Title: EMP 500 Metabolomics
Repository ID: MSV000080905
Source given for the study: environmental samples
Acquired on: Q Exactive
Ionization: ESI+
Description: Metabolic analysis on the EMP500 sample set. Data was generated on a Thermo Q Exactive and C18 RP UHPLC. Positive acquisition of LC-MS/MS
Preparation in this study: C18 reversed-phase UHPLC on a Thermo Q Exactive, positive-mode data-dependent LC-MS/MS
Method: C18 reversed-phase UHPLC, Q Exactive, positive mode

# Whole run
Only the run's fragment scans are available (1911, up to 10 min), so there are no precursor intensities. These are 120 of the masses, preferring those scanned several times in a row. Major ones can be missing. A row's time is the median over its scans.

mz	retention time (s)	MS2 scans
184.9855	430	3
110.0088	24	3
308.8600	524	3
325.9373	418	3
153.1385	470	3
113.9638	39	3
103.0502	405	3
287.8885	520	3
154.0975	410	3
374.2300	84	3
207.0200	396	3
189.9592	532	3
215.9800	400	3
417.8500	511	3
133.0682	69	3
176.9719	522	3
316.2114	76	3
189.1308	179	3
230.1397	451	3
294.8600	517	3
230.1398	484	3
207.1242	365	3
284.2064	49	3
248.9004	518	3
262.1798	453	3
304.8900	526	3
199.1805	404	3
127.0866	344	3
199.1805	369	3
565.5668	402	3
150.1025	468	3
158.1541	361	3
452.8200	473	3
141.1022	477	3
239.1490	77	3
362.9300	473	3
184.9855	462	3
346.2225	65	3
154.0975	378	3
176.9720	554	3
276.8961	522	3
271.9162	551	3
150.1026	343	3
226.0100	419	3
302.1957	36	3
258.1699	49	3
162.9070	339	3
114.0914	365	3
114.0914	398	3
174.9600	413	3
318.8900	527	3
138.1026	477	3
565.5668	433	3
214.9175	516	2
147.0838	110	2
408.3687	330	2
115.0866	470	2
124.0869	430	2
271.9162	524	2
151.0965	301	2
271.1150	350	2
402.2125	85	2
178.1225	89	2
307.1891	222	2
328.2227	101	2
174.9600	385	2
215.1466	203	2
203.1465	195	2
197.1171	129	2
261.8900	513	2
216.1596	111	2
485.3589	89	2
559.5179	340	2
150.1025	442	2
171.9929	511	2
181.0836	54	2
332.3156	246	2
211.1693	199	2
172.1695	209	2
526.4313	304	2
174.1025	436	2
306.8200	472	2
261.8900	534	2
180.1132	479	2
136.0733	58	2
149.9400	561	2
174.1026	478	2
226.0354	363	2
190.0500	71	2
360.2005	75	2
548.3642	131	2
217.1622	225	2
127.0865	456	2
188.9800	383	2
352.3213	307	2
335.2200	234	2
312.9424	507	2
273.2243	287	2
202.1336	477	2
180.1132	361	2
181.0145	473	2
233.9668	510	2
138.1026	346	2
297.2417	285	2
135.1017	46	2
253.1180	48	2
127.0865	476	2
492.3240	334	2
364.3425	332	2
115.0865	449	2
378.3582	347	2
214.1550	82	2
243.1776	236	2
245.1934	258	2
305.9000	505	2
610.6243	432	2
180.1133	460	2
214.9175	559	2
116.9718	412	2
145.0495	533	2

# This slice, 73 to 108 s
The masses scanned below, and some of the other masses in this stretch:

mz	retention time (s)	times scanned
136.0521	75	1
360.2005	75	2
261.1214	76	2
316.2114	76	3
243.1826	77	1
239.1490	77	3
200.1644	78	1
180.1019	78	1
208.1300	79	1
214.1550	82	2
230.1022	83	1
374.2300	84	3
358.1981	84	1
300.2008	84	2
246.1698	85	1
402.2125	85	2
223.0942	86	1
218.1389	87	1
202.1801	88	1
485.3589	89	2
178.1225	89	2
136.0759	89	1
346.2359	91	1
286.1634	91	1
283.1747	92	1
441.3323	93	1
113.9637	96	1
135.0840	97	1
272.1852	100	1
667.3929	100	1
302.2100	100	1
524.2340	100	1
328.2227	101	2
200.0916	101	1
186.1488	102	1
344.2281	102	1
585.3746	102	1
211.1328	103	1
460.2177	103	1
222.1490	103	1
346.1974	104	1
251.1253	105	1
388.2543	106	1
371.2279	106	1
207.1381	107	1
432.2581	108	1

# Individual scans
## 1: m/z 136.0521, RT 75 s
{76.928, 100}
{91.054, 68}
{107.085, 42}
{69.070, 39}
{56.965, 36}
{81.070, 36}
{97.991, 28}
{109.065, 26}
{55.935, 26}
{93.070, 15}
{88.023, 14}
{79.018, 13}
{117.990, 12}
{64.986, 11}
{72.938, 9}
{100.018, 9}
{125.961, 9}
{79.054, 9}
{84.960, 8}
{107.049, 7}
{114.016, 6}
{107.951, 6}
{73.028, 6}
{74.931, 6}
Low-mass fragments fit 91.054 C7H7+, 79.054 C6H7+, 79.018 C5H3O+, 69.070 C5H9+. Possible markers: 91.054 (benzyl or tropylium). No formula scored well. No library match.

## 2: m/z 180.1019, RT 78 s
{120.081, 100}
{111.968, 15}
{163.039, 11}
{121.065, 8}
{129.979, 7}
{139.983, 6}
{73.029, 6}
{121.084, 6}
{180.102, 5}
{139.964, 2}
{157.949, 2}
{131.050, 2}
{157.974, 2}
[M+H]+ of C10H13NO2: Methyl l-phenylalaninate, COC(=O)C(N)Cc1ccccc1. (p = 0.97).
Candidates for C10H13NO2 [M+H]+, with the chance of each:
- Methyl l-phenylalaninate, COC(=O)C(N)Cc1ccccc1, p=0.97
- none of these, p=0.03
Assigned peaks:
- 73.029 C3H5O2+
- 120.081 C8H10N+ phenylalanine immonium
- 121.065 C8H9O+ (C2H5NO lost)
- 180.102 C10H14NO2+ precursor

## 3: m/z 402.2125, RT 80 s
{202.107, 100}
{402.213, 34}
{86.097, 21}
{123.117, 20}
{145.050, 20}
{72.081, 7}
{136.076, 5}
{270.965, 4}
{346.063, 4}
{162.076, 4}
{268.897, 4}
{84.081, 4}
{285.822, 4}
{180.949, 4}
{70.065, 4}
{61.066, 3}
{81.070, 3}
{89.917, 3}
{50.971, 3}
Likely formula C19H31NO8 ([M+H]+, ion C19H32NO8+). (p = 0.94). Likely class: Carboxylic acids and derivatives.
Candidates for C19H31NO8 [M+H]+, with the chance of each:
- CC1(C)CC(OC(=O)CCC(=O)O)CC(C)(C)N1CCOC(=O)CCC(=O)O (in silico), p=0.22
- none of these, p=0.78
Assigned peaks:
- 72.081 C4H10N+
- 86.097 C5H12N+
- 123.117 C9H15+
- 136.076 C8H10NO+
- 145.050 C6H9O4+
- 202.107 C9H16NO4+
- 402.213 C19H32NO8+ precursor

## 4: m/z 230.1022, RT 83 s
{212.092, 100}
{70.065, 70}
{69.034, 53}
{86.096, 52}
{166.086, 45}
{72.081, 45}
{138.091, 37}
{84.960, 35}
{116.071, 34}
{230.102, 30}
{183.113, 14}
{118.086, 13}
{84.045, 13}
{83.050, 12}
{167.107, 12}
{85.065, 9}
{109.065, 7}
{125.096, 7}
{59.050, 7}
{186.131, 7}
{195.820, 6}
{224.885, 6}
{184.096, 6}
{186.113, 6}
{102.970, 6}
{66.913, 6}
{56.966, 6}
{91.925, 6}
Likely formula C10H15NO5 ([M+H]+, ion C10H16NO5+). (p = 0.95). Likely class: Carboxylic acids and derivatives.
Candidates for C10H15NO5 [M+H]+, with the chance of each:
- 1-[(3R)-3-carboxybutanoyl]pyrrolidine-2-carboxylic acid, CC(CC(=O)N1CCCC1C(=O)O)C(=O)O, p=0.11
- CC(CC(=O)O)C(=O)N1CCCC1C(=O)O, p=0.10
- none of these, p=0.79
Assigned peaks:
- 59.050 C3H7O+
- 69.034 C4H5O+
- 70.065 C4H8N+
- 72.081 C4H10N+
- 83.050 C5H7O+
- 84.045 C4H6NO+
- 85.065 C5H9O+
- 86.096 C5H12N+
- 109.065 C7H9O+
- 116.071 C5H10NO2+
- 118.086 C5H12NO2+
- 125.096 C8H13O+
- 138.091 C8H12NO+ (C2H4O4 lost)
- 166.086 C9H12NO2+ (CH2O2 + H2O lost)
- 184.096 C9H14NO3+ (CH2O2 lost)
- 186.113 C9H16NO3+ (CO2 lost)
- 212.092 C10H14NO4+ (H2O lost)
- 230.102 C10H16NO5+ precursor

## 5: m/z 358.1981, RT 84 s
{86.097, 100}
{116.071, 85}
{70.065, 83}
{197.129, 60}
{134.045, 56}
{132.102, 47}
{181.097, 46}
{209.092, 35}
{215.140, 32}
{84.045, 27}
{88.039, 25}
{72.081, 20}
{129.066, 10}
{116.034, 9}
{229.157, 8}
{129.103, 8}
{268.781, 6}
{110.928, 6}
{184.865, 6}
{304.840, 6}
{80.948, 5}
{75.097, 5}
Likely formula C16H27N3O6 ([M+H]+, ion C16H28N3O6+). (p = 0.97).
Assigned peaks:
- 70.065 C4H8N+
- 72.081 C4H10N+
- 84.045 C4H6NO+
- 86.097 C5H12N+
- 88.039 C3H6NO2+
- 116.034 C4H6NO3+
- 116.071 C5H10NO2+
- 129.066 C5H9N2O2+
- 129.103 C6H13N2O+
- 132.102 C6H14NO2+
- 134.045 C4H8NO4+
- 181.097 C9H13N2O2+
- 197.129 C10H17N2O2+
- 209.092 C10H13N2O3+
- 215.140 C10H19N2O3+

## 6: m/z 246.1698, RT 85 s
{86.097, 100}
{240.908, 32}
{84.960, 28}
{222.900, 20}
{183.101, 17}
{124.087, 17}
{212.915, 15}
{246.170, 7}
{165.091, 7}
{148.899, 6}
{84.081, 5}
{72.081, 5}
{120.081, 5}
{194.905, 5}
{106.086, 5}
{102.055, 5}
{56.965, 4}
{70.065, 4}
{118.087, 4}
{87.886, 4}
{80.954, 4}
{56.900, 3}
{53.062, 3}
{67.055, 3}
Composition C12H24NO4+; not identified further. (p = 0.99).
Assigned peaks:
- 70.065 C4H8N+
- 72.081 C4H10N+
- 84.081 C5H10N+
- 86.097 C5H12N+
- 102.055 C4H8NO2+
- 106.086 C4H12NO2+
- 118.087 C5H12NO2+
- 120.081 C8H10N+
- 165.091 C10H13O2+
- 183.101 C10H15O3+
- 246.170 C12H24NO4+ precursor

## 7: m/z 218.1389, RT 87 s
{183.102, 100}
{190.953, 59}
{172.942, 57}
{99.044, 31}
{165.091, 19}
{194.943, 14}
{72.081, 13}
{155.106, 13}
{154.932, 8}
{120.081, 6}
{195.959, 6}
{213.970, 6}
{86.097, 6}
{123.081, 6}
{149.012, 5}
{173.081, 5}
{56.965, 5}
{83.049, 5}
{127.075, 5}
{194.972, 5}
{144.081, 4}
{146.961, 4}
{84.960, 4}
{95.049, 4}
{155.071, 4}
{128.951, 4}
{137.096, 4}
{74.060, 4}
Likely formula C10H16O4 ([M+NH4]+, ion C10H20NO4+). (p = 0.99).
Candidates for C10H16O4 [M+NH4]+, with the chance of each:
- 6,9-dioxo-decanoic acid, CC(=O)CCC(=O)CCCCC(=O)O, p=0.13
- none of these, p=0.87
Assigned peaks:
- 83.049 C5H7O+
- 95.049 C6H7O+
- 99.044 C5H7O2+
- 123.081 C8H11O+
- 127.075 C7H11O2+ (C3H9NO2 lost)
- 155.106 C9H15O2+ (CH5NO2 lost)
- 165.091 C10H13O2+ (2 H2O + NH3 lost)
- 173.081 C8H13O4+ (C2H7N lost)
- 183.102 C10H15O3+ (H2O + NH3 lost)

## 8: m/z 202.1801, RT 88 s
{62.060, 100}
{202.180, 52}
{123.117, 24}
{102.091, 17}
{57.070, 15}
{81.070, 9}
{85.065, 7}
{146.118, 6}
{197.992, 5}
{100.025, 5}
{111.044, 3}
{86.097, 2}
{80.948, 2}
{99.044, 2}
C11H23NO2, [M+H]+: 4-Hydroxy-1-(2-hydroxyethyl)-2,2,6,6-tetramethylpiperidine or an isomer (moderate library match). CC1(C)CC(O)CC(C)(C)N1CCO.
Assigned peaks:
- 57.070 C4H9+
- 62.060 C2H8NO+
- 81.070 C6H9+
- 85.065 C5H9O+
- 102.091 C5H12NO+
- 123.117 C9H15+
- 146.118 C7H16NO2+ (C4H8 lost)
- 202.180 C11H24NO2+ precursor

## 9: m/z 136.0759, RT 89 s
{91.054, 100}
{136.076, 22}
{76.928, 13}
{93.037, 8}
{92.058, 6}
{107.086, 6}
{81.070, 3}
Composition C8H10NO+; not identified further. (p = 0.98).
Assigned peaks:
- 91.054 C7H7+ (CH3NO lost)
- 136.076 C8H10NO+ precursor

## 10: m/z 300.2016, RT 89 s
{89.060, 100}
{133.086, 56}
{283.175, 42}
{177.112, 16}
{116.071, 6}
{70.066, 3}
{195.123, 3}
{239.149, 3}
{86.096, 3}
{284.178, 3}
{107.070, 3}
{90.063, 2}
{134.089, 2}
[M+NH4]+ of C12H26O7: Hexaethylene glycol, OCCOCCOCCOCCOCCOCCO. (p = 0.94).
Candidates for C12H26O7 [M+NH4]+, with the chance of each:
- Hexaethylene glycol, OCCOCCOCCOCCOCCOCCO, p=0.94
- none of these, p=0.06
Assigned peaks:
- 89.060 C4H9O2+
- 133.086 C6H13O3+
- 283.175 C12H27O7+ (NH3 lost)

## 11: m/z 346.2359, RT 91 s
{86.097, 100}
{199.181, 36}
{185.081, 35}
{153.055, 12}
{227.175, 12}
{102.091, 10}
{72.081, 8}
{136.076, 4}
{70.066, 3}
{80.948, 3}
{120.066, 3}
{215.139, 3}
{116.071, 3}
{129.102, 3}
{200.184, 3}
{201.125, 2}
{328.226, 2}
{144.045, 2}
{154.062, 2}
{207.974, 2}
Likely formula C16H31N3O5 ([M+H]+, ion C16H32N3O5+). (p = 0.94).
Assigned peaks:
- 72.081 C4H10N+
- 86.097 C5H12N+
- 102.091 C5H12NO+
- 153.055 C8H9O3+
- 185.081 C9H13O4+
- 199.181 C11H23N2O+
- 227.175 C12H23N2O2+

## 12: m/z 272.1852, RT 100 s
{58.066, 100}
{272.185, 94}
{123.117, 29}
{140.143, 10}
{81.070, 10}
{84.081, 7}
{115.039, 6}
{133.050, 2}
Likely formula C14H25NO4 ([M+H]+, ion C14H26NO4+). (p = 0.98).
Candidates for C14H25NO4 [M+H]+, with the chance of each:
- COC(=O)CCC(=O)OC1CC(C)(C)NC(C)(C)C1, p=0.25
- CC1(C)CC(OC(=O)CCCC(=O)O)CC(C)(C)N1, p=0.23
- CC(CC(=O)OC1CC(C)(C)NC(C)(C)C1)C(=O)O, p=0.04
- none of these, p=0.48
Assigned peaks:
- 58.066 C3H8N+
- 81.070 C6H9+
- 84.081 C5H10N+
- 115.039 C5H7O3+
- 123.117 C9H15+
- 140.143 C9H18N+
- 272.185 C14H26NO4+ precursor

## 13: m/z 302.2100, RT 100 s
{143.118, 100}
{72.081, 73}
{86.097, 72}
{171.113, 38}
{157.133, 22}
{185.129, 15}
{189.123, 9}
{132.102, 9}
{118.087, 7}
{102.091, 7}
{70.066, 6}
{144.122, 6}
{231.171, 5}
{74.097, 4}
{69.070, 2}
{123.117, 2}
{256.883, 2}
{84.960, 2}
Likely formula C14H27N3O4 ([M+H]+, ion C14H28N3O4+). (p = 0.98).
Candidates for C14H27N3O4 [M+H]+, with the chance of each:
- Ala-Val-Ile, CCC(C)C(NC(=O)C(NC(=O)C(C)N)C(C)C)C(=O)O, p=0.18
- Ala-Val-Leu, CC(C)CC(NC(=O)C(NC(=O)C(C)N)C(C)C)C(=O)O, p=0.12
- none of these, p=0.70
Assigned peaks:
- 70.066 C4H8N+
- 72.081 C4H10N+
- 74.097 C4H12N+
- 86.097 C5H12N+
- 102.091 C5H12NO+
- 118.087 C5H12NO2+
- 132.102 C6H14NO2+
- 143.118 C7H15N2O+
- 157.133 C8H17N2O+
- 171.113 C8H15N2O2+
- 185.129 C9H17N2O2+
- 189.123 C8H17N2O3+
- 231.171 C11H23N2O3+ (C3H5NO lost)

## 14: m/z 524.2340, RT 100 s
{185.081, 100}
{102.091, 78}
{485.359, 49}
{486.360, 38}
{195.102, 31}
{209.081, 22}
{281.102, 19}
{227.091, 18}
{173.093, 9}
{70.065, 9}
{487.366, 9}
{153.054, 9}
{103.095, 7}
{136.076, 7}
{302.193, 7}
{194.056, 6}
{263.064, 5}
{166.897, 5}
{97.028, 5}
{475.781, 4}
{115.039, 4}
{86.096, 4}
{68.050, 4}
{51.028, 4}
Composition C22H38NO13+; not identified further. (p = 0.99).
Assigned peaks:
- 97.028 C5H5O2+
- 115.039 C5H7O3+
- 153.054 C8H9O3+
- 185.081 C9H13O4+
- 195.102 C11H15O3+
- 209.081 C11H13O4+
- 227.091 C11H15O5+
- 281.102 C14H17O6+

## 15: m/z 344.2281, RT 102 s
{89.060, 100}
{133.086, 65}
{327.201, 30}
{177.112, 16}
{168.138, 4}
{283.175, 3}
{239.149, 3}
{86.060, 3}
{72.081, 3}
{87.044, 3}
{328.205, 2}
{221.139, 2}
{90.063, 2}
[M+NH4]+ of C14H30O8: heptaethylene glycol, OCCOCCOCCOCCOCCOCCOCCO. (p = 0.96). Likely class: Organooxygen compounds.
Candidates for C14H30O8 [M+NH4]+, with the chance of each:
- heptaethylene glycol, OCCOCCOCCOCCOCCOCCOCCO, p=0.96
- none of these, p=0.04
Assigned peaks:
- 89.060 C4H9O2+
- 133.086 C6H13O3+
- 168.138 C10H18NO+
- 177.112 C8H17O4+
- 327.201 C14H31O8+ (NH3 lost)

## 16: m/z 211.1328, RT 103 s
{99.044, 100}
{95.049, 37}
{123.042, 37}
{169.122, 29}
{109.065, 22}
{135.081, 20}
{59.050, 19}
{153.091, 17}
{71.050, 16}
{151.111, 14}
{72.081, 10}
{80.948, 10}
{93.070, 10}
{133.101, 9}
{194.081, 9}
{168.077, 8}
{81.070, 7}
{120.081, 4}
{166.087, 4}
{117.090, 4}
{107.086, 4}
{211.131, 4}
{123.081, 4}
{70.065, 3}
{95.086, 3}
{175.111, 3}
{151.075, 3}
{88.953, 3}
Composition C12H19O3+; not identified further. (p = 1.00).
Assigned peaks:
- 59.050 C3H7O+
- 71.050 C4H7O+
- 81.070 C6H9+
- 93.070 C7H9+
- 95.049 C6H7O+
- 99.044 C5H7O2+
- 109.065 C7H9O+
- 133.101 C10H13+ (C2H6O3 lost)
- 135.081 C9H11O+ (C3H8O2 lost)
- 151.111 C10H15O+ (C2H4O2 lost)
- 153.091 C9H13O2+ (C3H6O lost)
- 169.122 C10H17O2+ (C2H2O lost)
- 211.131 C12H19O3+ precursor

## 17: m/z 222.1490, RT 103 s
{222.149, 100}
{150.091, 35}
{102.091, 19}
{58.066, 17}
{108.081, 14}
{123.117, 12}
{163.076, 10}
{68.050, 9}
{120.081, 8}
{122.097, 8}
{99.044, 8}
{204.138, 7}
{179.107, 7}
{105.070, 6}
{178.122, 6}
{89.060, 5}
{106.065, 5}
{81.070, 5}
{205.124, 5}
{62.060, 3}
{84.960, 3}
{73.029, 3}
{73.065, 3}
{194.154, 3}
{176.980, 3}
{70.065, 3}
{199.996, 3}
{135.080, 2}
Ion formula probably C13H20NO2+. (p = 0.59).
Assigned peaks:
- 58.066 C3H8N+
- 62.060 C2H8NO+
- 68.050 C4H6N+
- 70.065 C4H8N+
- 73.029 C3H5O2+
- 73.065 C4H9O+
- 81.070 C6H9+
- 99.044 C5H7O2+
- 102.091 C5H12NO+
- 105.070 C8H9+
- 106.065 C7H8N+
- 108.081 C7H10N+
- 120.081 C8H10N+
- 122.097 C8H12N+
- 123.117 C9H15+ (C4H5NO2 lost)
- 135.080 C9H11O+ (C4H9NO lost)
- 150.091 C9H12NO+ (C4H8O lost)
- 163.076 C10H11O2+ (C3H9N lost)
- 178.122 C11H16NO+ (C2H4O lost)
- 179.107 C11H15O2+ (C2H5N lost)
- 194.154 C12H20NO+ (CO lost)
- 204.138 C13H18NO+ (H2O lost)
- 205.124 C13H17O2+ (NH3 lost)
- 222.149 C13H20NO2+ precursor

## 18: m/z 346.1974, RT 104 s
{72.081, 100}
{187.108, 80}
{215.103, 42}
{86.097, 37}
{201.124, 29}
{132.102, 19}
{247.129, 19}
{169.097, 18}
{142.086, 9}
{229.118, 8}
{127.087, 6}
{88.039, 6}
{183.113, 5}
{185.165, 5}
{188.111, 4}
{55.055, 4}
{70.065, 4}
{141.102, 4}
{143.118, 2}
Likely formula C15H27N3O6 ([M+H]+, ion C15H28N3O6+). (p = 1.00). Likely class: Polypeptides.
Candidates for C15H27N3O6 [M+H]+, with the chance of each:
- Val-Asp-Ile, CCC(C)C(NC(=O)C(CC(=O)O)NC(=O)C(N)C(C)C)C(=O)O, p=0.09
- Val-Asp-Leu, CC(C)CC(NC(=O)C(CC(=O)O)NC(=O)C(N)C(C)C)C(=O)O, p=0.07
- none of these, p=0.84
Assigned peaks:
- 72.081 C4H10N+
- 86.097 C5H12N+
- 88.039 C3H6NO2+
- 127.087 C6H11N2O+
- 132.102 C6H14NO2+
- 142.086 C7H12NO2+
- 169.097 C8H13N2O2+
- 183.113 C9H15N2O2+
- 185.165 C10H21N2O+
- 187.108 C8H15N2O3+
- 201.124 C9H17N2O3+
- 215.103 C9H15N2O4+
- 229.118 C10H17N2O4+
- 247.129 C10H19N2O5+ (C5H9NO lost)

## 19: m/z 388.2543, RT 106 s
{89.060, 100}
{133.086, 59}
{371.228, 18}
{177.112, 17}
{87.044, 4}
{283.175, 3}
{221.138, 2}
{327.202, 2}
[M+NH4]+ of C16H34O9: Octaethylene glycol, OCCOCCOCCOCCOCCOCCOCCOCCO. (p = 0.90). Likely class: Organooxygen compounds.
Candidates for C16H34O9 [M+NH4]+, with the chance of each:
- Octaethylene glycol, OCCOCCOCCOCCOCCOCCOCCOCCO, p=0.90
- none of these, p=0.10
Assigned peaks:
- 89.060 C4H9O2+
- 133.086 C6H13O3+
- 177.112 C8H17O4+
- 371.228 C16H35O9+ (NH3 lost)

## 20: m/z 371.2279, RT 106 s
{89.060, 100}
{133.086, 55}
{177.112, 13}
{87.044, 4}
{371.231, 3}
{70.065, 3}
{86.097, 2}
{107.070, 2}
Elutes with scan 19, and the two masses fit one molecule, C16H34O9, as [M+NH4]+ there and [M+H]+ here. Likely Octaethylene glycol, OCCOCCOCCOCCOCCOCCOCCOCCO (C16H34O9, [M+H]+). (p = 0.74). Likely class: Organooxygen compounds.
Candidates for C16H34O9 [M+H]+, with the chance of each:
- Octaethylene glycol, OCCOCCOCCOCCOCCOCCOCCOCCO, p=0.74
- none of these, p=0.26
Assigned peaks:
- 89.060 C4H9O2+
- 133.086 C6H13O3+
- 177.112 C8H17O4+
- 371.231 C16H35O9+ precursor

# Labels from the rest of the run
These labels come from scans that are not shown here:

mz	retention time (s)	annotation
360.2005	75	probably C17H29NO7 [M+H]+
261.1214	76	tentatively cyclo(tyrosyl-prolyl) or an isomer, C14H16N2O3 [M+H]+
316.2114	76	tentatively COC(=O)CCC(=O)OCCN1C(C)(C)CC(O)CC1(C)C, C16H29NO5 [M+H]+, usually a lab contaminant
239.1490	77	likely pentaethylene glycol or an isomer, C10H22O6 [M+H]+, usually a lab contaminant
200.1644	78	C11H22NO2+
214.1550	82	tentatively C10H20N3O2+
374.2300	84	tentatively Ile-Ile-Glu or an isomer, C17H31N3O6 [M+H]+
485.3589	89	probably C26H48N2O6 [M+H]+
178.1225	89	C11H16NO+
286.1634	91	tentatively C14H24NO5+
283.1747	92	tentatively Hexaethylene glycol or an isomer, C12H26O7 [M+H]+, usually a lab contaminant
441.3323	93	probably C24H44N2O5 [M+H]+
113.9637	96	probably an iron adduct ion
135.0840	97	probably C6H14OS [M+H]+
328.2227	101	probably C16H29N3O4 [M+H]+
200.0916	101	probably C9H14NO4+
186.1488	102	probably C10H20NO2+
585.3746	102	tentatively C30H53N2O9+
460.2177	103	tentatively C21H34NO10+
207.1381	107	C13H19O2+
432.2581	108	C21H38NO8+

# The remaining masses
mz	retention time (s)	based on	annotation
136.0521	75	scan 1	unlabelled
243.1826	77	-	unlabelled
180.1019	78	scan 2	Methyl l-phenylalaninate, C10H13NO2 [M+H]+
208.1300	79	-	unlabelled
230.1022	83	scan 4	probably C10H15NO5 [M+H]+
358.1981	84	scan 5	probably C16H27N3O6 [M+H]+
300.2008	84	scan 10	Hexaethylene glycol, C12H26O7 [M+NH4]+, usually a lab contaminant
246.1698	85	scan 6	C12H24NO4+
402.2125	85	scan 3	probably C19H31NO8 [M+H]+
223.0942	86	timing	probably [M+Na]+ of the molecule that gives 218.1389 (C10H16O4)
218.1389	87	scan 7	probably C10H16O4 [M+NH4]+
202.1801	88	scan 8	tentatively 4-Hydroxy-1-(2-hydroxyethyl)-2,2,6,6-tetramethylpiperidine or an isomer, C11H23NO2 [M+H]+, usually a lab contaminant
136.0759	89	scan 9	C8H10NO+
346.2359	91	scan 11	probably C16H31N3O5 [M+H]+
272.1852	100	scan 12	probably C14H25NO4 [M+H]+
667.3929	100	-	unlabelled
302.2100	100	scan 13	probably C14H27N3O4 [M+H]+
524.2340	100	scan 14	C22H38NO13+
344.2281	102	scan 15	heptaethylene glycol, C14H30O8 [M+NH4]+, usually a lab contaminant
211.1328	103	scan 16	C12H19O3+
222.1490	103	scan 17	tentatively C13H20NO2+
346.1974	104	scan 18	probably C15H27N3O6 [M+H]+
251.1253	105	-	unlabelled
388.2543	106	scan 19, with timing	probably [M+NH4]+ of the molecule that gives 371.2279 (likely Octaethylene glycol), usually a lab contaminant
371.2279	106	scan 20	likely Octaethylene glycol, C16H34O9 [M+H]+, usually a lab contaminant

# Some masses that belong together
- At 87 s, 2 masses probably come from one molecule, C10H16O4: 218.1389 [M+NH4]+ and 223.0942 [M+Na]+.
- At 106 s, 2 masses probably come from one molecule, likely Octaethylene glycol (C16H34O9), usually a lab contaminant: 371.2279 [M+H]+ and 388.2543 [M+NH4]+.